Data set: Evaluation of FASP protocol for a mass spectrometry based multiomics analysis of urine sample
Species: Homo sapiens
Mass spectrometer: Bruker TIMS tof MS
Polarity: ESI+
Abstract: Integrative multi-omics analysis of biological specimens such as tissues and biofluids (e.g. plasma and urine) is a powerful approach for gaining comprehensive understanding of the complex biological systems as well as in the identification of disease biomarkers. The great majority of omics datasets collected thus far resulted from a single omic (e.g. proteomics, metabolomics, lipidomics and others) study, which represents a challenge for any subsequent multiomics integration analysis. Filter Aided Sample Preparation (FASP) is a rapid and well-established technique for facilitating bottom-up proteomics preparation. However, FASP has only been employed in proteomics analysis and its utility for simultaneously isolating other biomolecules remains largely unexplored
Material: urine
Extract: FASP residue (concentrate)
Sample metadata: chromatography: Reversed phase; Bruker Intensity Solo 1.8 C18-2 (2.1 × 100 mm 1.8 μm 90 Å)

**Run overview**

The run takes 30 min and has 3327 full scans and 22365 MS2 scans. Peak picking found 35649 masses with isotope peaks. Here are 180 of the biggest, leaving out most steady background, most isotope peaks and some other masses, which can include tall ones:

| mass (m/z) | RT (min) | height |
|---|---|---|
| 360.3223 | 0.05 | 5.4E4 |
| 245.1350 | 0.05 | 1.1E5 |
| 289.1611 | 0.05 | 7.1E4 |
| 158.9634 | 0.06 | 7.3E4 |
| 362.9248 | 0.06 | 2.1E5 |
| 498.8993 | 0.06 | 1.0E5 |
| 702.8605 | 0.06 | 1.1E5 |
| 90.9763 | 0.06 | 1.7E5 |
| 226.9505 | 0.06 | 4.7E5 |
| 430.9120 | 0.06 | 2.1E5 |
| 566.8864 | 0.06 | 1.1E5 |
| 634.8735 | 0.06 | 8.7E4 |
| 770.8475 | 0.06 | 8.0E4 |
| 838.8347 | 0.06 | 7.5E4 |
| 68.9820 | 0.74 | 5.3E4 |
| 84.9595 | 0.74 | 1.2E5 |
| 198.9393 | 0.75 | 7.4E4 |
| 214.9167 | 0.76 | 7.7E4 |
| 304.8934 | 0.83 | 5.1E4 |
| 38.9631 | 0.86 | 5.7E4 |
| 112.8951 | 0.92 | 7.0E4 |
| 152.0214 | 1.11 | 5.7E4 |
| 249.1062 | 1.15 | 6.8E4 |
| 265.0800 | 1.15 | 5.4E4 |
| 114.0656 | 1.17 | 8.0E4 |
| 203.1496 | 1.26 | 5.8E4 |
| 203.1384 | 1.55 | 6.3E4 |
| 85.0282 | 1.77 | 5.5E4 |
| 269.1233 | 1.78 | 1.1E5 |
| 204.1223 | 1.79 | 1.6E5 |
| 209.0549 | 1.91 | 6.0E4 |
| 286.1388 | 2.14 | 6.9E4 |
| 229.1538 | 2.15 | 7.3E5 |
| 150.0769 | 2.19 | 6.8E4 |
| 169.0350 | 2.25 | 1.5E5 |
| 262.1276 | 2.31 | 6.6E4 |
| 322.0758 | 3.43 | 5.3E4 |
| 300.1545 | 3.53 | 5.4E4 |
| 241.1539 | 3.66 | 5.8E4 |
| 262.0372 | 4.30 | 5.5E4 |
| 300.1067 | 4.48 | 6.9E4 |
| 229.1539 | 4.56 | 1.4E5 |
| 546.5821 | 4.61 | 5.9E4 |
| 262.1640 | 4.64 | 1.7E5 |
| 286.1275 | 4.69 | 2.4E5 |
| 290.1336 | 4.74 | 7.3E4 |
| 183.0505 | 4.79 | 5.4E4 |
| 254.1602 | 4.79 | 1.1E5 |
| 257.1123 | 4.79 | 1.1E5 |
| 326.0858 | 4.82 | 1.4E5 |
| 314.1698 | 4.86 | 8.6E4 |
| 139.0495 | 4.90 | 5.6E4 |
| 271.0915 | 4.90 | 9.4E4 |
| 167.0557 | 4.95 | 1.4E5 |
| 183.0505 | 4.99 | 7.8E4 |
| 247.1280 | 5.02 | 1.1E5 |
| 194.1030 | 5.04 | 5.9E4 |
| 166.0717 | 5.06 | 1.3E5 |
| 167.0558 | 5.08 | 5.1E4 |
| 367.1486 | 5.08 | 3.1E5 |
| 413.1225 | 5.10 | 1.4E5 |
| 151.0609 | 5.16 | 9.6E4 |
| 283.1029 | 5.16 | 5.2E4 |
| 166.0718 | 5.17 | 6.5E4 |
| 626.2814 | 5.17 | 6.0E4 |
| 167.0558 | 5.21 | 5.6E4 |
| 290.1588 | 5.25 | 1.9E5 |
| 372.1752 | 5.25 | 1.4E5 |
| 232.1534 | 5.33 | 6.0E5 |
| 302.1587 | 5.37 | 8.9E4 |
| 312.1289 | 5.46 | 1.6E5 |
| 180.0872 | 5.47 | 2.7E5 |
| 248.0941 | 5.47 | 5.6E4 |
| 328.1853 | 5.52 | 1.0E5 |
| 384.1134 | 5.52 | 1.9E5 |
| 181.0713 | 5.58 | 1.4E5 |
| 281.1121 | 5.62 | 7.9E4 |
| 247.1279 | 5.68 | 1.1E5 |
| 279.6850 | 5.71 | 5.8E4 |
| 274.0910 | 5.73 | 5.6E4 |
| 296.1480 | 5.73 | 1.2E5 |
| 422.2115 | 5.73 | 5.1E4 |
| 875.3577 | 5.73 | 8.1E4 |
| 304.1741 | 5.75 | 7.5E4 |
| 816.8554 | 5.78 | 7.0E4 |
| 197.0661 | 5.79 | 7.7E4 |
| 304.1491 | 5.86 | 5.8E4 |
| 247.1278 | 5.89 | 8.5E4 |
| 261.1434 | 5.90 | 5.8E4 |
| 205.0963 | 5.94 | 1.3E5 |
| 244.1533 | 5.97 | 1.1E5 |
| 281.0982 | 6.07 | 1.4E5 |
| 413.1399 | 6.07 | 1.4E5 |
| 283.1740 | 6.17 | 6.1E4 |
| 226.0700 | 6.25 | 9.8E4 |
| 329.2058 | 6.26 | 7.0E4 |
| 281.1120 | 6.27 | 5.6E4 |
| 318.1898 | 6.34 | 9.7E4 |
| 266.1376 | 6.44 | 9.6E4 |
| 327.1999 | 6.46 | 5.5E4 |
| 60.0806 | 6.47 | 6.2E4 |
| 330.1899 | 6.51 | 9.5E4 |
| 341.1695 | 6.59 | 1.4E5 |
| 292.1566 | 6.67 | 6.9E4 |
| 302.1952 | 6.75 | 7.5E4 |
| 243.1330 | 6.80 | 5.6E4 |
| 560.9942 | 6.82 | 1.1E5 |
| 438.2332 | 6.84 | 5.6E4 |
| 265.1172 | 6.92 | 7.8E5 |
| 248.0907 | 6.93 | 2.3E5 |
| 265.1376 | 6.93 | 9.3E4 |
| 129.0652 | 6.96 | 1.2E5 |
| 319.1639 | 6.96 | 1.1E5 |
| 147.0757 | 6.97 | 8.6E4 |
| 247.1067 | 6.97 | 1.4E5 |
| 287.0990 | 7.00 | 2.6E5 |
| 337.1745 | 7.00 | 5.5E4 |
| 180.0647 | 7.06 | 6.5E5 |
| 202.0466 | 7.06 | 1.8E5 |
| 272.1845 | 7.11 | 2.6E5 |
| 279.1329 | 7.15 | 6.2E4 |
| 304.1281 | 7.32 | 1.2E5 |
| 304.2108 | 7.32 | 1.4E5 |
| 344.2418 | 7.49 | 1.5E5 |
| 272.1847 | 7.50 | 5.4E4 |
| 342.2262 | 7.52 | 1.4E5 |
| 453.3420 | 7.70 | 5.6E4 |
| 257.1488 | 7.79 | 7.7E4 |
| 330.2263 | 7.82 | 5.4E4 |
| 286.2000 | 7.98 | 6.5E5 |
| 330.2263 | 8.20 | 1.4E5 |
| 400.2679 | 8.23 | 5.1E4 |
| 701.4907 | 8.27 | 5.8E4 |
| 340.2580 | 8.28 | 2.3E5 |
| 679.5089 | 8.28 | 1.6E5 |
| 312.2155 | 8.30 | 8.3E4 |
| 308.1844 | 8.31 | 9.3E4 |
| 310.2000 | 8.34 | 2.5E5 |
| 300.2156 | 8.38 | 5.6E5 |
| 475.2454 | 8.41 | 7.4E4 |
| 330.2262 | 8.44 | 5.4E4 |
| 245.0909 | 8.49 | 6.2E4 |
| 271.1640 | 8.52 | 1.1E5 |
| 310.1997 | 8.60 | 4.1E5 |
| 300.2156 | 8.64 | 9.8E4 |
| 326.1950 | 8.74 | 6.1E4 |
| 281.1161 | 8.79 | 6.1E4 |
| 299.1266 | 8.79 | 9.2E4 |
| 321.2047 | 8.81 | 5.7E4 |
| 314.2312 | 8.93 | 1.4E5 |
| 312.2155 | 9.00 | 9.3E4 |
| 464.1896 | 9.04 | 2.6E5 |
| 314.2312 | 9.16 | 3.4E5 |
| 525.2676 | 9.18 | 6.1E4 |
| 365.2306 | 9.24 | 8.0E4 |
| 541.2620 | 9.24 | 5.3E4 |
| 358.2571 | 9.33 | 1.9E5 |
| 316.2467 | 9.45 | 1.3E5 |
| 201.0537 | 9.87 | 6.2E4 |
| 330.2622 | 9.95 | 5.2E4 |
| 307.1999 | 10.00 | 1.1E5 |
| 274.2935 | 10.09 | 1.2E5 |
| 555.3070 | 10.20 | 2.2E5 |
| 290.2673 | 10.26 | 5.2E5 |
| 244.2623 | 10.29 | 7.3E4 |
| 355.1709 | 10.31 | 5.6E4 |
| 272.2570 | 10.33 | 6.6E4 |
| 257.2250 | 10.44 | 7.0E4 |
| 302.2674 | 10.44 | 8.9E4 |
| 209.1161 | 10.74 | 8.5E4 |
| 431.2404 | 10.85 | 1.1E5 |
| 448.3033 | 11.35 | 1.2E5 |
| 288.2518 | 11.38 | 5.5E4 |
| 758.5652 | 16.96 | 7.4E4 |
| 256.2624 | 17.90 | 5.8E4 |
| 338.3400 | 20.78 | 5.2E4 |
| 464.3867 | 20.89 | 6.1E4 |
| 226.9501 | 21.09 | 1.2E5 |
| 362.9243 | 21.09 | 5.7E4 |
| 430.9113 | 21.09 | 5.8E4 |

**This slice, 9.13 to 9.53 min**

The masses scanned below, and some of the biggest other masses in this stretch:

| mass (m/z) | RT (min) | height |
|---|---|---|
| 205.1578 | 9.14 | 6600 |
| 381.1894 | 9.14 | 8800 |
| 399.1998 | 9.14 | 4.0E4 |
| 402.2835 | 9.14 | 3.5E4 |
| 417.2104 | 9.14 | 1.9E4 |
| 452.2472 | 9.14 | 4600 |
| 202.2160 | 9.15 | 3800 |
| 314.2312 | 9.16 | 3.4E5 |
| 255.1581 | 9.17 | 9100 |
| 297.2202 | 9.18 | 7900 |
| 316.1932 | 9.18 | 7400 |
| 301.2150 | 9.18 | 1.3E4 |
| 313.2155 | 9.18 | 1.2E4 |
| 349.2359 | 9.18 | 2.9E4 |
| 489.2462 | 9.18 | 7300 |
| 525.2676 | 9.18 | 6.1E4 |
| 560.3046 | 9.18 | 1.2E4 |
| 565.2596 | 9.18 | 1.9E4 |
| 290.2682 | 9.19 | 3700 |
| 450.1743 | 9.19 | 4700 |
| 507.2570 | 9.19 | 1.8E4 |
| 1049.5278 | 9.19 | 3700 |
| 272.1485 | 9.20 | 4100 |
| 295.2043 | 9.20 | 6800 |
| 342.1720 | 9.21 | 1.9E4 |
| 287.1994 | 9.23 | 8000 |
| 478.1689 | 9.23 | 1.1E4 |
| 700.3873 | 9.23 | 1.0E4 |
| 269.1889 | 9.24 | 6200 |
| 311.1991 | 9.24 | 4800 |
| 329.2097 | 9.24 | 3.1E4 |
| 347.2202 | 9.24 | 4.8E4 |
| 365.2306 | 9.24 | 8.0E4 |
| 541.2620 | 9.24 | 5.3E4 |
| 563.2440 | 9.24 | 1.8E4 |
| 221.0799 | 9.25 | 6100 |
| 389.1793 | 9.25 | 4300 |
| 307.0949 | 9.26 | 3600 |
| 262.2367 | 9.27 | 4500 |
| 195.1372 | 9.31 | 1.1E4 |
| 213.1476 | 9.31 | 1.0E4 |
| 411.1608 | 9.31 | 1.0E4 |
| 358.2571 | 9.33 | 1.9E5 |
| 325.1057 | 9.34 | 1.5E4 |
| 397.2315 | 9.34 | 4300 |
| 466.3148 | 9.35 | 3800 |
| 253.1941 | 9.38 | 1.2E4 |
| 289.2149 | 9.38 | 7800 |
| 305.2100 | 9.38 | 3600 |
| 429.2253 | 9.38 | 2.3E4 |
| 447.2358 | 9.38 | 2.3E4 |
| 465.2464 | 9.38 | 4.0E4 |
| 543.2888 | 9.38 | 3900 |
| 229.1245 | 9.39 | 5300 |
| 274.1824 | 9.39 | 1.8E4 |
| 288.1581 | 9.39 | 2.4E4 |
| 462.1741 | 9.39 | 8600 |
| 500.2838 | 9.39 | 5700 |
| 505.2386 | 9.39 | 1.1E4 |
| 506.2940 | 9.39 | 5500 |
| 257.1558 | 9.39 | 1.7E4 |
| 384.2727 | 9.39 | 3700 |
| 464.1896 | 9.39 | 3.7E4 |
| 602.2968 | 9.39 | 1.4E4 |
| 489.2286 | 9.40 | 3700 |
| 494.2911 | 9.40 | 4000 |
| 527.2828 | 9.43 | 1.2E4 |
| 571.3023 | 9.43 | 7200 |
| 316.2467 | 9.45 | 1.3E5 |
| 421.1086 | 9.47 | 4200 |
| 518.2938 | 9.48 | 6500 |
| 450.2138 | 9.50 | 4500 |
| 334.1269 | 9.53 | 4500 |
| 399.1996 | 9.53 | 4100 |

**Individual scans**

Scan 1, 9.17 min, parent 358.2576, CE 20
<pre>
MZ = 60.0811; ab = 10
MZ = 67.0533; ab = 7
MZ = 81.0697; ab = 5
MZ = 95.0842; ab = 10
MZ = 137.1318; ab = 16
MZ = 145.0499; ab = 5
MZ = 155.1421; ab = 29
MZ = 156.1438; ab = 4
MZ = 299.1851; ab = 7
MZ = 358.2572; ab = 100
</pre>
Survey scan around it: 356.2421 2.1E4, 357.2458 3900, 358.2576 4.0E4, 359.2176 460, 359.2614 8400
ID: A weak lead: CAR 12:1;O, C19H35NO5, [M+H]+.
Annotated peaks:
358.2572 precursor
299.1851 C16H27O5+
155.1421 C10H19O+
145.0499 C6H9O4+
137.1318 C10H17+
95.0842 C7H11+
81.0697 C6H9+
67.0533 C5H7+
60.0811 C3H10N+

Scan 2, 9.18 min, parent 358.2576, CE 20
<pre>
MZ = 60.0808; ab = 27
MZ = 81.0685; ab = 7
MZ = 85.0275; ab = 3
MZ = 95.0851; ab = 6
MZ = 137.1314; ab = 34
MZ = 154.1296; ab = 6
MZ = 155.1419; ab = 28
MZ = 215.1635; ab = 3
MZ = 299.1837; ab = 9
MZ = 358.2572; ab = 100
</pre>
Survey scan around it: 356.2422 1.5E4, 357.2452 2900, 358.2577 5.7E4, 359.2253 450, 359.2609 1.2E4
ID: A weak lead: CAR 12:1;O, C19H35NO5, [M+H]+.
Annotated peaks:
358.2572 precursor
299.1837 C16H27O5+
215.1635 C12H23O3+
155.1419 C10H19O+
137.1314 C10H17+
95.0851 C7H11+
85.0275 C4H5O2+
60.0808 C3H10N+

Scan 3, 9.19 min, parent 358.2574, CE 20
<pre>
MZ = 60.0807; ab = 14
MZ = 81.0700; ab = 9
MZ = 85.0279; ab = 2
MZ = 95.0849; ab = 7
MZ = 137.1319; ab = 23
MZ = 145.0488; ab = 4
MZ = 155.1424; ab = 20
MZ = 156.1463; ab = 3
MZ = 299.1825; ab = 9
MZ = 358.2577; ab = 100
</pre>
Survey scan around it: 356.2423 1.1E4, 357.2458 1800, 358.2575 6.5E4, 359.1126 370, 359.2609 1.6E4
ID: A weak lead: CAR 12:1;O, C19H35NO5, [M+H]+.
Annotated peaks:
358.2577 precursor
155.1424 C10H19O+
145.0488 C6H9O4+
137.1319 C10H17+
95.0849 C7H11+
85.0279 C4H5O2+
81.0700 C6H9+
60.0807 C3H10N+

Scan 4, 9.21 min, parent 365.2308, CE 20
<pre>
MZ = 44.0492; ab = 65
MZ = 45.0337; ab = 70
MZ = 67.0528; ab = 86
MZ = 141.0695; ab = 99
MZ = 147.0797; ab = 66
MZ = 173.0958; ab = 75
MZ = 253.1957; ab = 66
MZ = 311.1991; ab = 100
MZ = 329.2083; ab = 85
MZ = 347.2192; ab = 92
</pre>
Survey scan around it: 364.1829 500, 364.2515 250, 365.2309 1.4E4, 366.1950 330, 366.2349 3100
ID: Ion formula C21H33O5+; adduct and structure open.

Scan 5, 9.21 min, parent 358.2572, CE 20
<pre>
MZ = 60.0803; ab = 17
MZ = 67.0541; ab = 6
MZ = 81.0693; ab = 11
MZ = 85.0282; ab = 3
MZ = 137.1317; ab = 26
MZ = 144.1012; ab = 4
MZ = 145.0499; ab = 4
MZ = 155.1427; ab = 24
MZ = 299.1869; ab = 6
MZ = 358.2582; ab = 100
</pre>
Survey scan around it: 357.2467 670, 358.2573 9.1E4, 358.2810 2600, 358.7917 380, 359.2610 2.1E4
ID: A weak lead: CAR 12:1;O, C19H35NO5, [M+H]+.
Annotated peaks:
358.2582 precursor
155.1427 C10H19O+
145.0499 C6H9O4+
144.1012 C7H14NO2+
137.1317 C10H17+
85.0282 C4H5O2+
81.0693 C6H9+
67.0541 C5H7+
60.0803 C3H10N+

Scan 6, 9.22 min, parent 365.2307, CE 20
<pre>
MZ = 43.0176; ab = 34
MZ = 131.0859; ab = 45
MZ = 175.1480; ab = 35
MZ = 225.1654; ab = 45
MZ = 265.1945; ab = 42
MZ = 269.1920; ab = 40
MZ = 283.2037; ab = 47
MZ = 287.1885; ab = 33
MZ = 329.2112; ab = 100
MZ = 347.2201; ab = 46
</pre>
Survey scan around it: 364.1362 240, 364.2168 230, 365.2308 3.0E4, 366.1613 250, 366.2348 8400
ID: Ion formula C21H33O5+; adduct and structure open.

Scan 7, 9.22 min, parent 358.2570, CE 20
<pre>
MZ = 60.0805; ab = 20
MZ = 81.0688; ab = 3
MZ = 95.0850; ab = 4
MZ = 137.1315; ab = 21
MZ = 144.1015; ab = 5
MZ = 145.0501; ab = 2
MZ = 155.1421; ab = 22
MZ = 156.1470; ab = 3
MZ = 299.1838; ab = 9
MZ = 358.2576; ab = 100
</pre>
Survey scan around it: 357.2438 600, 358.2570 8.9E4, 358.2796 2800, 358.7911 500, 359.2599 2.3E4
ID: A weak lead: CAR 12:1;O, C19H35NO5, [M+H]+.
Annotated peaks:
358.2576 precursor
299.1838 C16H27O5+
155.1421 C10H19O+
144.1015 C7H14NO2+
137.1315 C10H17+
95.0850 C7H11+
81.0688 C6H9+
60.0805 C3H10N+

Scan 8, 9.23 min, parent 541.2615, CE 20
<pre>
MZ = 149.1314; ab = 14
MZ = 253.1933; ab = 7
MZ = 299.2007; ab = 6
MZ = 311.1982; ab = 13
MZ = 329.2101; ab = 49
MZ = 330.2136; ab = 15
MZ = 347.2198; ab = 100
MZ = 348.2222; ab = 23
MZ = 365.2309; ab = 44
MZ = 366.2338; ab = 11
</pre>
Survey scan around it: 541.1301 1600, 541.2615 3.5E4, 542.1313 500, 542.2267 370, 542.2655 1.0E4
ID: Ion C27H41O11+, likely [M+H]+ of C27H40O11; structure open.
Candidates for C27H40O11 [M+H]+, with the chance of each:
CC12CCC(OC3OC(C(=O)O)C(O)C(O)C3O)CC1CCC1C2C(=O)CC2(C)C1CCC2(O)C(=O)CO 39%
CC12CCC(O)CC1CCC1C2C(=O)CC2(C)C1CCC2(O)C(=O)COC1OC(C(=O)O)C(O)C(O)C1O 25%
something else 36%
Annotated peaks:
365.2309 C21H33O5+
347.2198 C21H31O4+
329.2101 C21H29O3+
311.1982 C21H27O2+
253.1933 C19H25+
149.1314 C11H17+

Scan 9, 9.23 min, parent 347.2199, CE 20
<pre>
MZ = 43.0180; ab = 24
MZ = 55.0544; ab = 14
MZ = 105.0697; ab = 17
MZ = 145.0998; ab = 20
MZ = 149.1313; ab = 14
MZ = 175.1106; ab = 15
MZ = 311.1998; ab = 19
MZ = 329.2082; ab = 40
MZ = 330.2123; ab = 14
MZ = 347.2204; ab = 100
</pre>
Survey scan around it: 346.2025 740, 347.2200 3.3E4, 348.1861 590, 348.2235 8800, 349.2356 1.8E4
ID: Elutes with scan 8, which has this ion among its fragments, so it may be a piece formed before the scan. Without that clue: Ion C21H31O4+, likely [M+H]+ of C21H30O4; structure open. Likely class: Steroids and steroid derivatives.
Candidates for C21H30O4 [M+H]+, with the chance of each:
17alpha-hydroxy-5alpha-pregnan-3,11,20-trione, CC(=O)C1(O)CCC2C3CCC4CC(=O)CCC4(C)C3C(=O)CC21C 12%
CC12CCCC=C1CCC1C2C(=O)CC2(C)C1CCC2(O)C(=O)CO 12%
Corticosterone, CC12CCC(=O)C=C1CCC1C2C(O)CC2(C)C(C(=O)CO)CCC12 3%
something else 73%
Annotated peaks:
347.2204 precursor
311.1998 C21H27O2+
175.1106 C12H15O+
149.1313 C11H17+
145.0998 C11H13+
105.0697 C8H9+
55.0544 C4H7+
43.0180 C2H3O+

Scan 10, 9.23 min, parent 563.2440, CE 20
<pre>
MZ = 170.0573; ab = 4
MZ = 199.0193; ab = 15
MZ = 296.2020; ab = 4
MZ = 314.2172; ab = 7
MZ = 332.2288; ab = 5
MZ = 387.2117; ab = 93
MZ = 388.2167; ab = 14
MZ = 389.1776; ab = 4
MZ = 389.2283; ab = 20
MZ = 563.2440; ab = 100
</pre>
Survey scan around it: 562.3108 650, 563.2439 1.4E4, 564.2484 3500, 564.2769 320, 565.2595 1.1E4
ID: Comes out with scan 8, and the two masses fit one molecule, C27H40O11, as [M+H]+ there and [M+Na]+ here. That would make the ion C27H40NaO11+.
Annotated peaks:
563.2440 precursor
389.2283 C21H34NaO5+
387.2117 C21H32NaO5+

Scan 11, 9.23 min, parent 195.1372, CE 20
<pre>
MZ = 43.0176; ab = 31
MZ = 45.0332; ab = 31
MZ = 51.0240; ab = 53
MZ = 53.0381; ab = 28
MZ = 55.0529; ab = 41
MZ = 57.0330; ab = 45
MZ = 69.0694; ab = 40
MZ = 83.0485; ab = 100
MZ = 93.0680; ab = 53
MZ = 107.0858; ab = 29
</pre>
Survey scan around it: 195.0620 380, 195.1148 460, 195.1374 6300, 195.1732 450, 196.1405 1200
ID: Ion formula probably C12H19O2+.
Annotated peaks:
107.0858 C8H11+
83.0485 C5H7O+
69.0694 C5H9+
57.0330 C3H5O+
53.0381 C4H5+
45.0332 C2H5O+
43.0176 C2H3O+

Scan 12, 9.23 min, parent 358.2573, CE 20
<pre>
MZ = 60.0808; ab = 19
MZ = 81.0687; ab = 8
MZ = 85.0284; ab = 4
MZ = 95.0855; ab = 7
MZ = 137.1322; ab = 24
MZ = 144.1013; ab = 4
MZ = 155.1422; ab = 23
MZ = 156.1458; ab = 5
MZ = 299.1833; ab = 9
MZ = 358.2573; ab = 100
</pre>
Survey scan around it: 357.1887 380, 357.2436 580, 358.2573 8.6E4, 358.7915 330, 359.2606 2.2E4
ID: A weak lead: CAR 12:1;O, C19H35NO5, [M+H]+.
Annotated peaks:
358.2573 precursor
299.1833 C16H27O5+
155.1422 C10H19O+
144.1013 C7H14NO2+
137.1322 C10H17+
95.0855 C7H11+
85.0284 C4H5O2+
81.0687 C6H9+
60.0808 C3H10N+

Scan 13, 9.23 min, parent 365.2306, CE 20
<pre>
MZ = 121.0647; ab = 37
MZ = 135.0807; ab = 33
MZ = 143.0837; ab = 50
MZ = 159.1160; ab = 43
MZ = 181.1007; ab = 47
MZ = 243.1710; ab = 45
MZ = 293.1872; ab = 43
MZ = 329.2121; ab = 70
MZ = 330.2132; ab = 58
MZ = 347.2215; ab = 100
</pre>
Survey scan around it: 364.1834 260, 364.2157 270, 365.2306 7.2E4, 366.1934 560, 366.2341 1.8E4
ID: Appears at about the same time as scan 8, whose fragments include this mass, so it may be a piece broken off in the ion source. From this scan alone: Ion formula C21H33O5+; adduct and structure open.

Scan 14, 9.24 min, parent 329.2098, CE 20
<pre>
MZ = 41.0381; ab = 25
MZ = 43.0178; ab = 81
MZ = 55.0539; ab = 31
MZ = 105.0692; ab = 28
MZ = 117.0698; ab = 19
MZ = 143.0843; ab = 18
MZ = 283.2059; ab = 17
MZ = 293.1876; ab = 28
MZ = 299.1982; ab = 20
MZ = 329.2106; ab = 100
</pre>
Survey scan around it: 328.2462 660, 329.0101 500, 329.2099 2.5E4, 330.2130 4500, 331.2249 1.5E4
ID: Comes out with scan 8, whose fragments include this mass, so it may be a piece formed before the scan. From this scan alone: Ion C21H29O3+, likely [M+H]+ of C21H28O3; structure open.
Candidates for C21H28O3 [M+H]+, with the chance of each:
Nomegestrol, CC(=O)C1(O)CCC2C3C=C(C)C4=CC(=O)CCC4C3CCC21C 22%
CC(=O)C1(O)CCC2C3C=CC4=CC(=O)CCC4(C)C3CCC21C 5%
Segesterone, C=C1CC2C3CCC4=CC(=O)CCC4C3CCC2(C)C1(O)C(C)=O 4%
CC(=O)C1CCC2C3CC4OCC5(CCC(=O)C=C45)C3CCC12C 4%
something else 65%
Annotated peaks:
329.2106 precursor
143.0843 C11H11+
117.0698 C9H9+
105.0692 C8H9+
55.0539 C4H7+
43.0178 C2H3O+
41.0381 C3H5+

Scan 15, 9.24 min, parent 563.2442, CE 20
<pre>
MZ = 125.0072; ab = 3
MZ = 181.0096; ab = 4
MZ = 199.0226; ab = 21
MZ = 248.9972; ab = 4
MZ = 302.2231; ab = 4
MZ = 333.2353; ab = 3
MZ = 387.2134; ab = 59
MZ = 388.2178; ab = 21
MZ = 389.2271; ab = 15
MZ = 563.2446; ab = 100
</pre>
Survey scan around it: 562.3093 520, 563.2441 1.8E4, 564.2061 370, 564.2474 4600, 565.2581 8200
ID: Comes out with scan 8, and the two masses fit one molecule, C27H40O11, as [M+H]+ there and [M+Na]+ here. The ion is then C27H40NaO11+.
Annotated peaks:
563.2446 precursor
389.2271 C21H34NaO5+
387.2134 C21H32NaO5+
199.0226 C8H7O6+
181.0096 C6H6NaO5+

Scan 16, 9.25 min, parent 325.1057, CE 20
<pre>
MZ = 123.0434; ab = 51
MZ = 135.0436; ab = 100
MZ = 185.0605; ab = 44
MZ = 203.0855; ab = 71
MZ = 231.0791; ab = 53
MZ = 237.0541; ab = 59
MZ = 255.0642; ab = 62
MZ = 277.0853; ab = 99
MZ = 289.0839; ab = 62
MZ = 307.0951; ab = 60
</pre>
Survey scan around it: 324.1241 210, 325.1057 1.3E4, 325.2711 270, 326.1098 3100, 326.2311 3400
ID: Ion formula C19H17O5+; adduct and structure open.
Annotated peaks:
307.0951 C19H15O4+
289.0839 C19H13O3+
277.0853 C18H13O3+
255.0642 C15H11O4+
237.0541 C15H9O3+
231.0791 C17H11O+
203.0855 C16H11+
135.0436 C8H7O2+
123.0434 C7H7O2+

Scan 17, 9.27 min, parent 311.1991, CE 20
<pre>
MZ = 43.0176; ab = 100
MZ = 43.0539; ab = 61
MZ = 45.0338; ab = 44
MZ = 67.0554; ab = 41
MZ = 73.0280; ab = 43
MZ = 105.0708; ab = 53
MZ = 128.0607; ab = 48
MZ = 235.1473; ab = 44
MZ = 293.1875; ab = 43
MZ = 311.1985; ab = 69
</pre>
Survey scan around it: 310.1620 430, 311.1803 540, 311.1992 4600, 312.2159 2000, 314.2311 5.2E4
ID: Comes out with scan 8, whose fragments include this mass, so it may be a piece broken off in the ion source. Without that clue: Ion formula C21H27O2+; adduct and structure open.

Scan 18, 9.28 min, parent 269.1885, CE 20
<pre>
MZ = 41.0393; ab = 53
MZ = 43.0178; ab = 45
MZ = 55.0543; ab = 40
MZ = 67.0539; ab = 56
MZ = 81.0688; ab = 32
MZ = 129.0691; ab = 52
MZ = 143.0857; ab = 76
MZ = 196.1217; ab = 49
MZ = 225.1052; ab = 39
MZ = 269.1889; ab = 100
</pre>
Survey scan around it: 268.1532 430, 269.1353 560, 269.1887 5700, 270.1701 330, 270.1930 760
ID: Ion formula probably C19H25O+.
Candidates for C19H26O2 [M+H-H2O]+, with the chance of each:
6-Dehydrotestosterone, CC12CCC(=O)C=C1C=CC1C2CCC2(C)C(O)CCC12 13%
something else 87%
Annotated peaks:
269.1889 precursor
143.0857 C11H11+
129.0691 C10H9+
81.0688 C6H9+
67.0539 C5H7+
55.0543 C4H7+
43.0178 C2H3O+
41.0393 C3H5+

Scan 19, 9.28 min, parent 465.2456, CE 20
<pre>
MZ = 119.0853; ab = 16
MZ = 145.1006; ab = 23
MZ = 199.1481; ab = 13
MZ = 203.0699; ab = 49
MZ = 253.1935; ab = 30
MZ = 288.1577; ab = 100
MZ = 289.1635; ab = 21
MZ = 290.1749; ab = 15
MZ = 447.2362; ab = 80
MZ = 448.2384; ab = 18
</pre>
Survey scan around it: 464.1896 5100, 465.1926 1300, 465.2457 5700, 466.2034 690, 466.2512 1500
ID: Losses from the precursor: H2O to 447.2362. Low-mass fragments fit 145.1006 C11H13+, 119.0853 C9H11+. Ranked ion formulas (unconfirmed): C24H34N4NaO4+ 0.13. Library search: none.

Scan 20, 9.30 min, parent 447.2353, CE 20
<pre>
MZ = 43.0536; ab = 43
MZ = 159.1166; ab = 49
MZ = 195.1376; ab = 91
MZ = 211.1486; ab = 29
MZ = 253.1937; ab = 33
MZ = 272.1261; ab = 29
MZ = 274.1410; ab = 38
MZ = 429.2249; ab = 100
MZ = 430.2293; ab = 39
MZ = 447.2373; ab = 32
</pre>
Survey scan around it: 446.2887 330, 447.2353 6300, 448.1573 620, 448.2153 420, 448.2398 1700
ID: Ion formula probably C25H35O7+.
Annotated peaks:
447.2373 precursor
429.2249 C25H33O6+
253.1937 C19H25+
195.1376 C12H19O2+
159.1166 C12H15+
43.0536 C3H7+

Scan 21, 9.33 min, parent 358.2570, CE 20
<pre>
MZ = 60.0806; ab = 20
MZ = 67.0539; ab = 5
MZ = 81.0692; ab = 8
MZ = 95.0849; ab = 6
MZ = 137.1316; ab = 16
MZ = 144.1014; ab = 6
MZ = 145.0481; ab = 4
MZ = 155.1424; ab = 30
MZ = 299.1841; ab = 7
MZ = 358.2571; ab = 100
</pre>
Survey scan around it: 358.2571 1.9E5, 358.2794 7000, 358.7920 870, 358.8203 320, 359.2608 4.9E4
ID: A weak lead: CAR 12:1;O, C19H35NO5, [M+H]+.
Annotated peaks:
358.2571 precursor
299.1841 C16H27O5+
155.1424 C10H19O+
145.0481 C6H9O4+
144.1014 C7H14NO2+
137.1316 C10H17+
95.0849 C7H11+
81.0692 C6H9+
67.0539 C5H7+
60.0806 C3H10N+

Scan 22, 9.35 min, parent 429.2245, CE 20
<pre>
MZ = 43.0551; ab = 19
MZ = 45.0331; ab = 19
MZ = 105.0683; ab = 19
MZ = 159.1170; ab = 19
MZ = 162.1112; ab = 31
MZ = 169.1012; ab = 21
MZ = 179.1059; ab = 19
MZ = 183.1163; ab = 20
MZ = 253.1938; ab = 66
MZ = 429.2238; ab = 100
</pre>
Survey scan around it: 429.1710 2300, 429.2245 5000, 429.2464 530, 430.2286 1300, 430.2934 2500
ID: Appears at about the same time as scan 20, whose fragments include this mass, so it may be a piece broken off in the ion source. Without that clue: Ion formula probably C25H33O6+.

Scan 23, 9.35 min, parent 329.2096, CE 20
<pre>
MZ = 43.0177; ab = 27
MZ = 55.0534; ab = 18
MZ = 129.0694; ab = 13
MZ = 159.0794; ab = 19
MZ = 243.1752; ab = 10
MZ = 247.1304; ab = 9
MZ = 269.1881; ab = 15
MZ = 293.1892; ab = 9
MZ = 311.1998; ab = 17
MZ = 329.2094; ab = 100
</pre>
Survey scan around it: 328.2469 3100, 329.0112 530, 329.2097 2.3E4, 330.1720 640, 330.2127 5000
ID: Appears at about the same time as scan 8, whose fragments include this mass, so it may be a piece broken off in the ion source. Without that clue: Ion formula C21H29O3+; adduct and structure open.
Annotated peaks:
329.2094 precursor
311.1998 C21H27O2+
293.1892 C21H25O+
269.1881 C19H25O+
159.0794 C11H11O+
129.0694 C10H9+
55.0534 C4H7+
43.0177 C2H3O+

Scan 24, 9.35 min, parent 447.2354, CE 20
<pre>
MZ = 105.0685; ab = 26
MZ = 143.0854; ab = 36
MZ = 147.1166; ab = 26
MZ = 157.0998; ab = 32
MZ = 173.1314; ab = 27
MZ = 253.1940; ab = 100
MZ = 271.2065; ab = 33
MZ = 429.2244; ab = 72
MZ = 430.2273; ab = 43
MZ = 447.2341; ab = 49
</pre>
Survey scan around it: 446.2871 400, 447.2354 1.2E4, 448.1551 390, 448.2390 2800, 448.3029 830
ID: Ion formula probably C25H35O7+. Likely class: Steroids and steroid derivatives.
Annotated peaks:
447.2341 precursor
429.2244 C25H33O6+
253.1940 C19H25+
173.1314 C13H17+
157.0998 C12H13+
147.1166 C11H15+
143.0854 C11H11+
105.0685 C8H9+

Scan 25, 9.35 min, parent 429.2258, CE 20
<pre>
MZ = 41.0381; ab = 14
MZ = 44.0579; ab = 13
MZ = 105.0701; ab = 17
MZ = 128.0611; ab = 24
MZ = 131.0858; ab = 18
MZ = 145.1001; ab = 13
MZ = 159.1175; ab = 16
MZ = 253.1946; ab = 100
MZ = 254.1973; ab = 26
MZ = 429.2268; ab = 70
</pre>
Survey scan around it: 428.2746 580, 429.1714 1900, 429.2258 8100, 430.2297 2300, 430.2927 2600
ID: Appears at about the same time as scan 20, which has this ion among its fragments, so it may be a piece broken off in the ion source. Without that clue: Ion formula probably C25H33O6+.
Annotated peaks:
429.2268 precursor
253.1946 C19H25+
145.1001 C11H13+
131.0858 C10H11+
128.0611 C10H8+•
105.0701 C8H9+
41.0381 C3H5+

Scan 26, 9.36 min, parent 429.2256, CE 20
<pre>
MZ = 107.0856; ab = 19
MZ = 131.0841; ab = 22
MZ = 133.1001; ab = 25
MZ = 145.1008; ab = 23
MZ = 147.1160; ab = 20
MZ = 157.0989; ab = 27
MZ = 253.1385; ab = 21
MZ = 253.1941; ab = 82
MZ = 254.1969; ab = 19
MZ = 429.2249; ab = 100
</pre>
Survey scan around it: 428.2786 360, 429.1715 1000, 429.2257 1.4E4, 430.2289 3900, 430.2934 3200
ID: Comes out with scan 20, whose fragments include this mass, so it may be a piece broken off in the ion source. Without that clue: Ion formula probably C25H33O6+.
Annotated peaks:
429.2249 precursor
253.1941 C19H25+
147.1160 C11H15+
145.1008 C11H13+
133.1001 C10H13+
131.0841 C10H11+
107.0856 C8H11+

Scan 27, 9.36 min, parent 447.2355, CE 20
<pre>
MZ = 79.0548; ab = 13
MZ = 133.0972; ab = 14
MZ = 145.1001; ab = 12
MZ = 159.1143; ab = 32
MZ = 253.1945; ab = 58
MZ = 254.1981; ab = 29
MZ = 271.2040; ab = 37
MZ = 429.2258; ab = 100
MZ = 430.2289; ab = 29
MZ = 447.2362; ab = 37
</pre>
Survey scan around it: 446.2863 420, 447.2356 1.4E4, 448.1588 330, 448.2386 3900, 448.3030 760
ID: Ion formula C25H35O7+; adduct and structure open.
Annotated peaks:
447.2362 precursor
429.2258 C25H33O6+
271.2040 C19H27O+
253.1945 C19H25+
145.1001 C11H13+
79.0548 C6H7+

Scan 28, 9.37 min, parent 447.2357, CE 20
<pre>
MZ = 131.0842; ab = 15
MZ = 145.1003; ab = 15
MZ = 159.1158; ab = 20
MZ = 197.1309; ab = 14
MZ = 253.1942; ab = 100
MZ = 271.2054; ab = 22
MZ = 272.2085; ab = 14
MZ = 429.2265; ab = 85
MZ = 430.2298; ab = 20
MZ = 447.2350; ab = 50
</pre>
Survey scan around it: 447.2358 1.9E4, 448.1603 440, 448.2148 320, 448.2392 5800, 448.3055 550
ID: Ion formula C25H35O7+; adduct and structure open.
Annotated peaks:
447.2350 precursor
429.2265 C25H33O6+
271.2054 C19H27O+
253.1942 C19H25+
197.1309 C15H17+
159.1158 C12H15+
145.1003 C11H13+
131.0842 C10H11+

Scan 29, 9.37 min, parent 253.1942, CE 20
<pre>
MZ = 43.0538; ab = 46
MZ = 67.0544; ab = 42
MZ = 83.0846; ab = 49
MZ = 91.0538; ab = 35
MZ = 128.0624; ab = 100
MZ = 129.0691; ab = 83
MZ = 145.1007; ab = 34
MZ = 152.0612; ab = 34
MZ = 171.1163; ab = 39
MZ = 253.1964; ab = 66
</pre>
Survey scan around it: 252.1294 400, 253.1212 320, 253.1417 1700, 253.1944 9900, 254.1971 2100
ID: Elutes with scan 20, whose fragments include this mass, so it may be a piece formed before the scan. Without that clue: Low-mass fragments fit 171.1163 C13H15+, 145.1007 C11H13+, 129.0691 C10H9+, 91.0538 C7H7+, 67.0544 C5H7+, 43.0538 C3H7+. Often a marker: 91.0538 (benzyl or tropylium); isomers are possible. No formula scored well. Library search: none.

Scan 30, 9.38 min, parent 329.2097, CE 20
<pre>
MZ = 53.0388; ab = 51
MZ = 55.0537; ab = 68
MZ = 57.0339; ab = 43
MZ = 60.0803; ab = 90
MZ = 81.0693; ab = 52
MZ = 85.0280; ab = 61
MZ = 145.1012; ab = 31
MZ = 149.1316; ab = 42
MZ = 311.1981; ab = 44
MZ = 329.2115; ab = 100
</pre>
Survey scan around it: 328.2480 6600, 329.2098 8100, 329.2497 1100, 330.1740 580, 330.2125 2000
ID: Elutes with scan 8, whose fragments include this mass, so it may be a piece formed before the scan. Going by this scan only: Low-mass fragments fit 149.1316 C11H17+, 145.1012 C11H13+, 85.0280 C4H5O2+, 81.0693 C6H9+, 60.0803 C3H10N+, 57.0339 C3H5O+, 55.0537 C4H7+, 53.0388 C4H5+. Often a marker: 85.0280 (the acylcarnitine marker); isomers are possible. No formula scored well. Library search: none.

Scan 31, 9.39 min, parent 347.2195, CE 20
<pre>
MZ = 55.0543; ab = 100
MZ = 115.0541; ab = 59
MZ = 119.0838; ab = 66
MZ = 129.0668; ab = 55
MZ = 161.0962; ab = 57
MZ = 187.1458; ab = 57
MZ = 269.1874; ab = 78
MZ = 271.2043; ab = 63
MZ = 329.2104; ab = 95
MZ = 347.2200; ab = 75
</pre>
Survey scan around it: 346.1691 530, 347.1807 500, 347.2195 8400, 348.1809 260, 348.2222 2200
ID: Elutes with scan 8, whose fragments include this mass, so it may be a piece formed before the scan. Going by this scan only: Ion formula probably C21H31O4+.

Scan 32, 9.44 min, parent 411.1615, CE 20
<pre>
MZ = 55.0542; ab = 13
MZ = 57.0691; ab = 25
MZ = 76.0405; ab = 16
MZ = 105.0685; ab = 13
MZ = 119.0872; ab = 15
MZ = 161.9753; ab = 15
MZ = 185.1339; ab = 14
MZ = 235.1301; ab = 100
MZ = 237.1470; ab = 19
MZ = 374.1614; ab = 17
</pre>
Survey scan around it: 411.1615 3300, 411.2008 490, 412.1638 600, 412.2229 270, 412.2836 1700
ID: Ion formula probably C18H28NaO9+. This ion alone may not settle the call.
Annotated peaks:
237.1470 C14H21O3+
235.1301 C12H20NaO3+
105.0685 C8H9+
57.0691 C4H9+
55.0542 C4H7+

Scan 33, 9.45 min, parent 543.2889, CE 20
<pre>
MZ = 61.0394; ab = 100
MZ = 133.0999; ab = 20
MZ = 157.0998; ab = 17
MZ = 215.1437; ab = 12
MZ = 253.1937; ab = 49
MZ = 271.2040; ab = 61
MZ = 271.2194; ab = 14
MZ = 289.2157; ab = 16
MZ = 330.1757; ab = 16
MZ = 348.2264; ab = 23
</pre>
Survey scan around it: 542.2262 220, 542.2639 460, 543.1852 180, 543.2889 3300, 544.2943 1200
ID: No formula scored well. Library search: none.

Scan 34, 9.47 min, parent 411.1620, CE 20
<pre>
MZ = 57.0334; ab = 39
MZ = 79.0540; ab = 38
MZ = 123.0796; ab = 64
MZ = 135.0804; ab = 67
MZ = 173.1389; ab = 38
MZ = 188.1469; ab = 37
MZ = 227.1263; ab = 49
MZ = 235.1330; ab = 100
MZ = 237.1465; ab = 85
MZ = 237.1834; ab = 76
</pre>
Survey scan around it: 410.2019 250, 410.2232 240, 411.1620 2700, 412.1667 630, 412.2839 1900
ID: Ion formula probably C18H28NaO9+. This ion alone may not settle the call.
Annotated peaks:
237.1834 C15H25O2+
227.1263 C12H19O4+
135.0804 C9H11O+
123.0796 C8H11O+
79.0540 C6H7+
57.0334 C3H5O+

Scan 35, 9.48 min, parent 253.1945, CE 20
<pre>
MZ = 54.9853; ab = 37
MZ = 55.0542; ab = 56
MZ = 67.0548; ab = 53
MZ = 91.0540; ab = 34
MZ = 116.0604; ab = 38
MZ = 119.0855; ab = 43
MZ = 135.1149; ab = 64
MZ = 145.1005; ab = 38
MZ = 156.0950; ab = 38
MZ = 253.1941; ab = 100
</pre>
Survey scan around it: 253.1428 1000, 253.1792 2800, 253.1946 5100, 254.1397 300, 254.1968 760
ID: Appears at about the same time as scan 20, whose fragments include this mass, so it may be a piece formed before the scan. From this scan alone: Ion formula probably C19H25+. May be an in-source fragment. Some main peaks are unassigned, so the spectrum may be mixed.

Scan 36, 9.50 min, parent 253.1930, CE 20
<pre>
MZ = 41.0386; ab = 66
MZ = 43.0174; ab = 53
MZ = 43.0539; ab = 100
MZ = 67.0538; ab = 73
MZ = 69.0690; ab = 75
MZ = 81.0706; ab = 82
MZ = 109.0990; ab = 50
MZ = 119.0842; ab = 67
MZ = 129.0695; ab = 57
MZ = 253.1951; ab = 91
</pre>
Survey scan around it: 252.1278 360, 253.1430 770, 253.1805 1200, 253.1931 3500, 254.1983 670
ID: Elutes with scan 20, whose fragments include this mass, so it may be a piece broken off in the ion source. Without that clue: Ion formula probably C19H25+. May be an in-source fragment.

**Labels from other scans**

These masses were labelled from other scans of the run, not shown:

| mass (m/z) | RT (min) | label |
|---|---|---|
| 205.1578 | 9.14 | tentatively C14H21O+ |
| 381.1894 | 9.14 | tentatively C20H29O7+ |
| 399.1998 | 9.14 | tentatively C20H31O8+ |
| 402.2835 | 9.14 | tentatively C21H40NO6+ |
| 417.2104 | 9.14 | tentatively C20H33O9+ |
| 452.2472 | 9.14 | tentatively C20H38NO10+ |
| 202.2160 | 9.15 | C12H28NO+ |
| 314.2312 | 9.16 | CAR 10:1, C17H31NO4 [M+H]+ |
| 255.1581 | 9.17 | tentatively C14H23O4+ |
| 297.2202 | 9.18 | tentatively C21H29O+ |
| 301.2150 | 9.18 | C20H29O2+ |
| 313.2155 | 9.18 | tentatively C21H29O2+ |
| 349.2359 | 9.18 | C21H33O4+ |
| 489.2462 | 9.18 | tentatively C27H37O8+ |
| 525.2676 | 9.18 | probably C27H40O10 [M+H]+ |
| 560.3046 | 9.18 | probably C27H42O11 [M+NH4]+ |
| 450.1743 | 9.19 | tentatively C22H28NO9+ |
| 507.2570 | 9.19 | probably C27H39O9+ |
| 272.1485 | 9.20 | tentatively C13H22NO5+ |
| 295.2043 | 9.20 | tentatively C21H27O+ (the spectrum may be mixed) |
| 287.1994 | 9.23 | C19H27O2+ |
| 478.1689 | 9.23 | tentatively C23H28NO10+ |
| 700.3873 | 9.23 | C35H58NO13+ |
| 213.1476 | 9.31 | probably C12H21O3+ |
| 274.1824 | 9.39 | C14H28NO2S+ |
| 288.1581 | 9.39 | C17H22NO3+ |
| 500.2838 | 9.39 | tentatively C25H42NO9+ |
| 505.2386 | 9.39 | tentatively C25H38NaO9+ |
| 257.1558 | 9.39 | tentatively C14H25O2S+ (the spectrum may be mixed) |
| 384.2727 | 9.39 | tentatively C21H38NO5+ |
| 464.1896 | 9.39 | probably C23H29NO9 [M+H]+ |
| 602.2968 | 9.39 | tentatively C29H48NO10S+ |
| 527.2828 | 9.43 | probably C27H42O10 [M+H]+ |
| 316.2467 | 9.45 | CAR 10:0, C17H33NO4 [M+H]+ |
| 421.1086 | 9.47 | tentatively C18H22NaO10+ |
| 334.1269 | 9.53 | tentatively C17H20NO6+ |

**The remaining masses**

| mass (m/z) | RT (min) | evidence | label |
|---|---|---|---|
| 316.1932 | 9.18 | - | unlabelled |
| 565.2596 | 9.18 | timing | probably [M+Na]+ of the molecule that gives 560.3046 (C27H42O11) |
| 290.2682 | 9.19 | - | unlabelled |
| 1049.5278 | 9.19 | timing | probably [2M+H]+ of the molecule that gives 525.2676 (C27H40O10) |
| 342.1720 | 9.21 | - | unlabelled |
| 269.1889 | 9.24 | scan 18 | tentatively C19H25O+ |
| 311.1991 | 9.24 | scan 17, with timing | C21H27O2+, probably an in-source fragment of the molecule that gives 541.2620 (C27H40O11) |
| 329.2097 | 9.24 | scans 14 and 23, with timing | C21H29O3+, probably an in-source fragment of the molecule that gives 541.2620 (C27H40O11) |
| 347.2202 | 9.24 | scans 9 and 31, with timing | C21H31O4+, probably an in-source fragment of the molecule that gives 541.2620 (C27H40O11) |
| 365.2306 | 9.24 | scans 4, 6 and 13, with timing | C21H33O5+, probably an in-source fragment of the molecule that gives 541.2620 (C27H40O11) |
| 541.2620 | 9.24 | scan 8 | probably C27H40O11 [M+H]+ |
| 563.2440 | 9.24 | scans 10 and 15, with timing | probably [M+Na]+ of the molecule that gives 541.2620 (C27H40O11) |
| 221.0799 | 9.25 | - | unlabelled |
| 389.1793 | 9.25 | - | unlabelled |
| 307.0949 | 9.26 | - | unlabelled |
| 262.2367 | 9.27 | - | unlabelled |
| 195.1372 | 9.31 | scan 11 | tentatively C12H19O2+ |
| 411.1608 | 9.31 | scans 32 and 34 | tentatively C18H28NaO9+ |
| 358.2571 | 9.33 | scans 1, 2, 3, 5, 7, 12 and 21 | tentatively CAR 12:1;O, C19H35NO5 [M+H]+ |
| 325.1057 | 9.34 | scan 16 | C19H17O5+ |
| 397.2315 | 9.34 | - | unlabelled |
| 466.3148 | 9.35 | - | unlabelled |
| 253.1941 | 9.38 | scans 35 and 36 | tentatively C19H25+ (the spectrum may be mixed) |
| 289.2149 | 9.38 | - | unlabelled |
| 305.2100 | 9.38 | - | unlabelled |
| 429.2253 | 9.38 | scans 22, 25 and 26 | tentatively C25H33O6+ |
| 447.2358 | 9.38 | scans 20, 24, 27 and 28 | tentatively C25H35O7+ |
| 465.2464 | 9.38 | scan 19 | unlabelled |
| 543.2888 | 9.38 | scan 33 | unlabelled |
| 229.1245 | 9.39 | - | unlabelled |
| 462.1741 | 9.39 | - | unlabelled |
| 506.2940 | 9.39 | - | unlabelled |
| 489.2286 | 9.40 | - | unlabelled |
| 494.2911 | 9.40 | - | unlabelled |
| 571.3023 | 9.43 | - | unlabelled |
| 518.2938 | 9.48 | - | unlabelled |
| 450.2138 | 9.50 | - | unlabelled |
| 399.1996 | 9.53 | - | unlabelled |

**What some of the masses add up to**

- At 9.18 min, 2 masses probably come from one molecule, C27H40O10: 525.2676 [M+H]+ and 1049.5278 [2M+H]+.
- At 9.18 min, 2 masses probably come from one molecule, C27H42O11: 560.3046 [M+NH4]+ and 565.2596 [M+Na]+.
- At 9.24 min, 6 masses probably come from one molecule, C27H40O11: 541.2620 [M+H]+, 563.2440 [M+Na]+, 311.1991 fragment, 329.2097 fragment, 347.2202 fragment and 365.2306 fragment.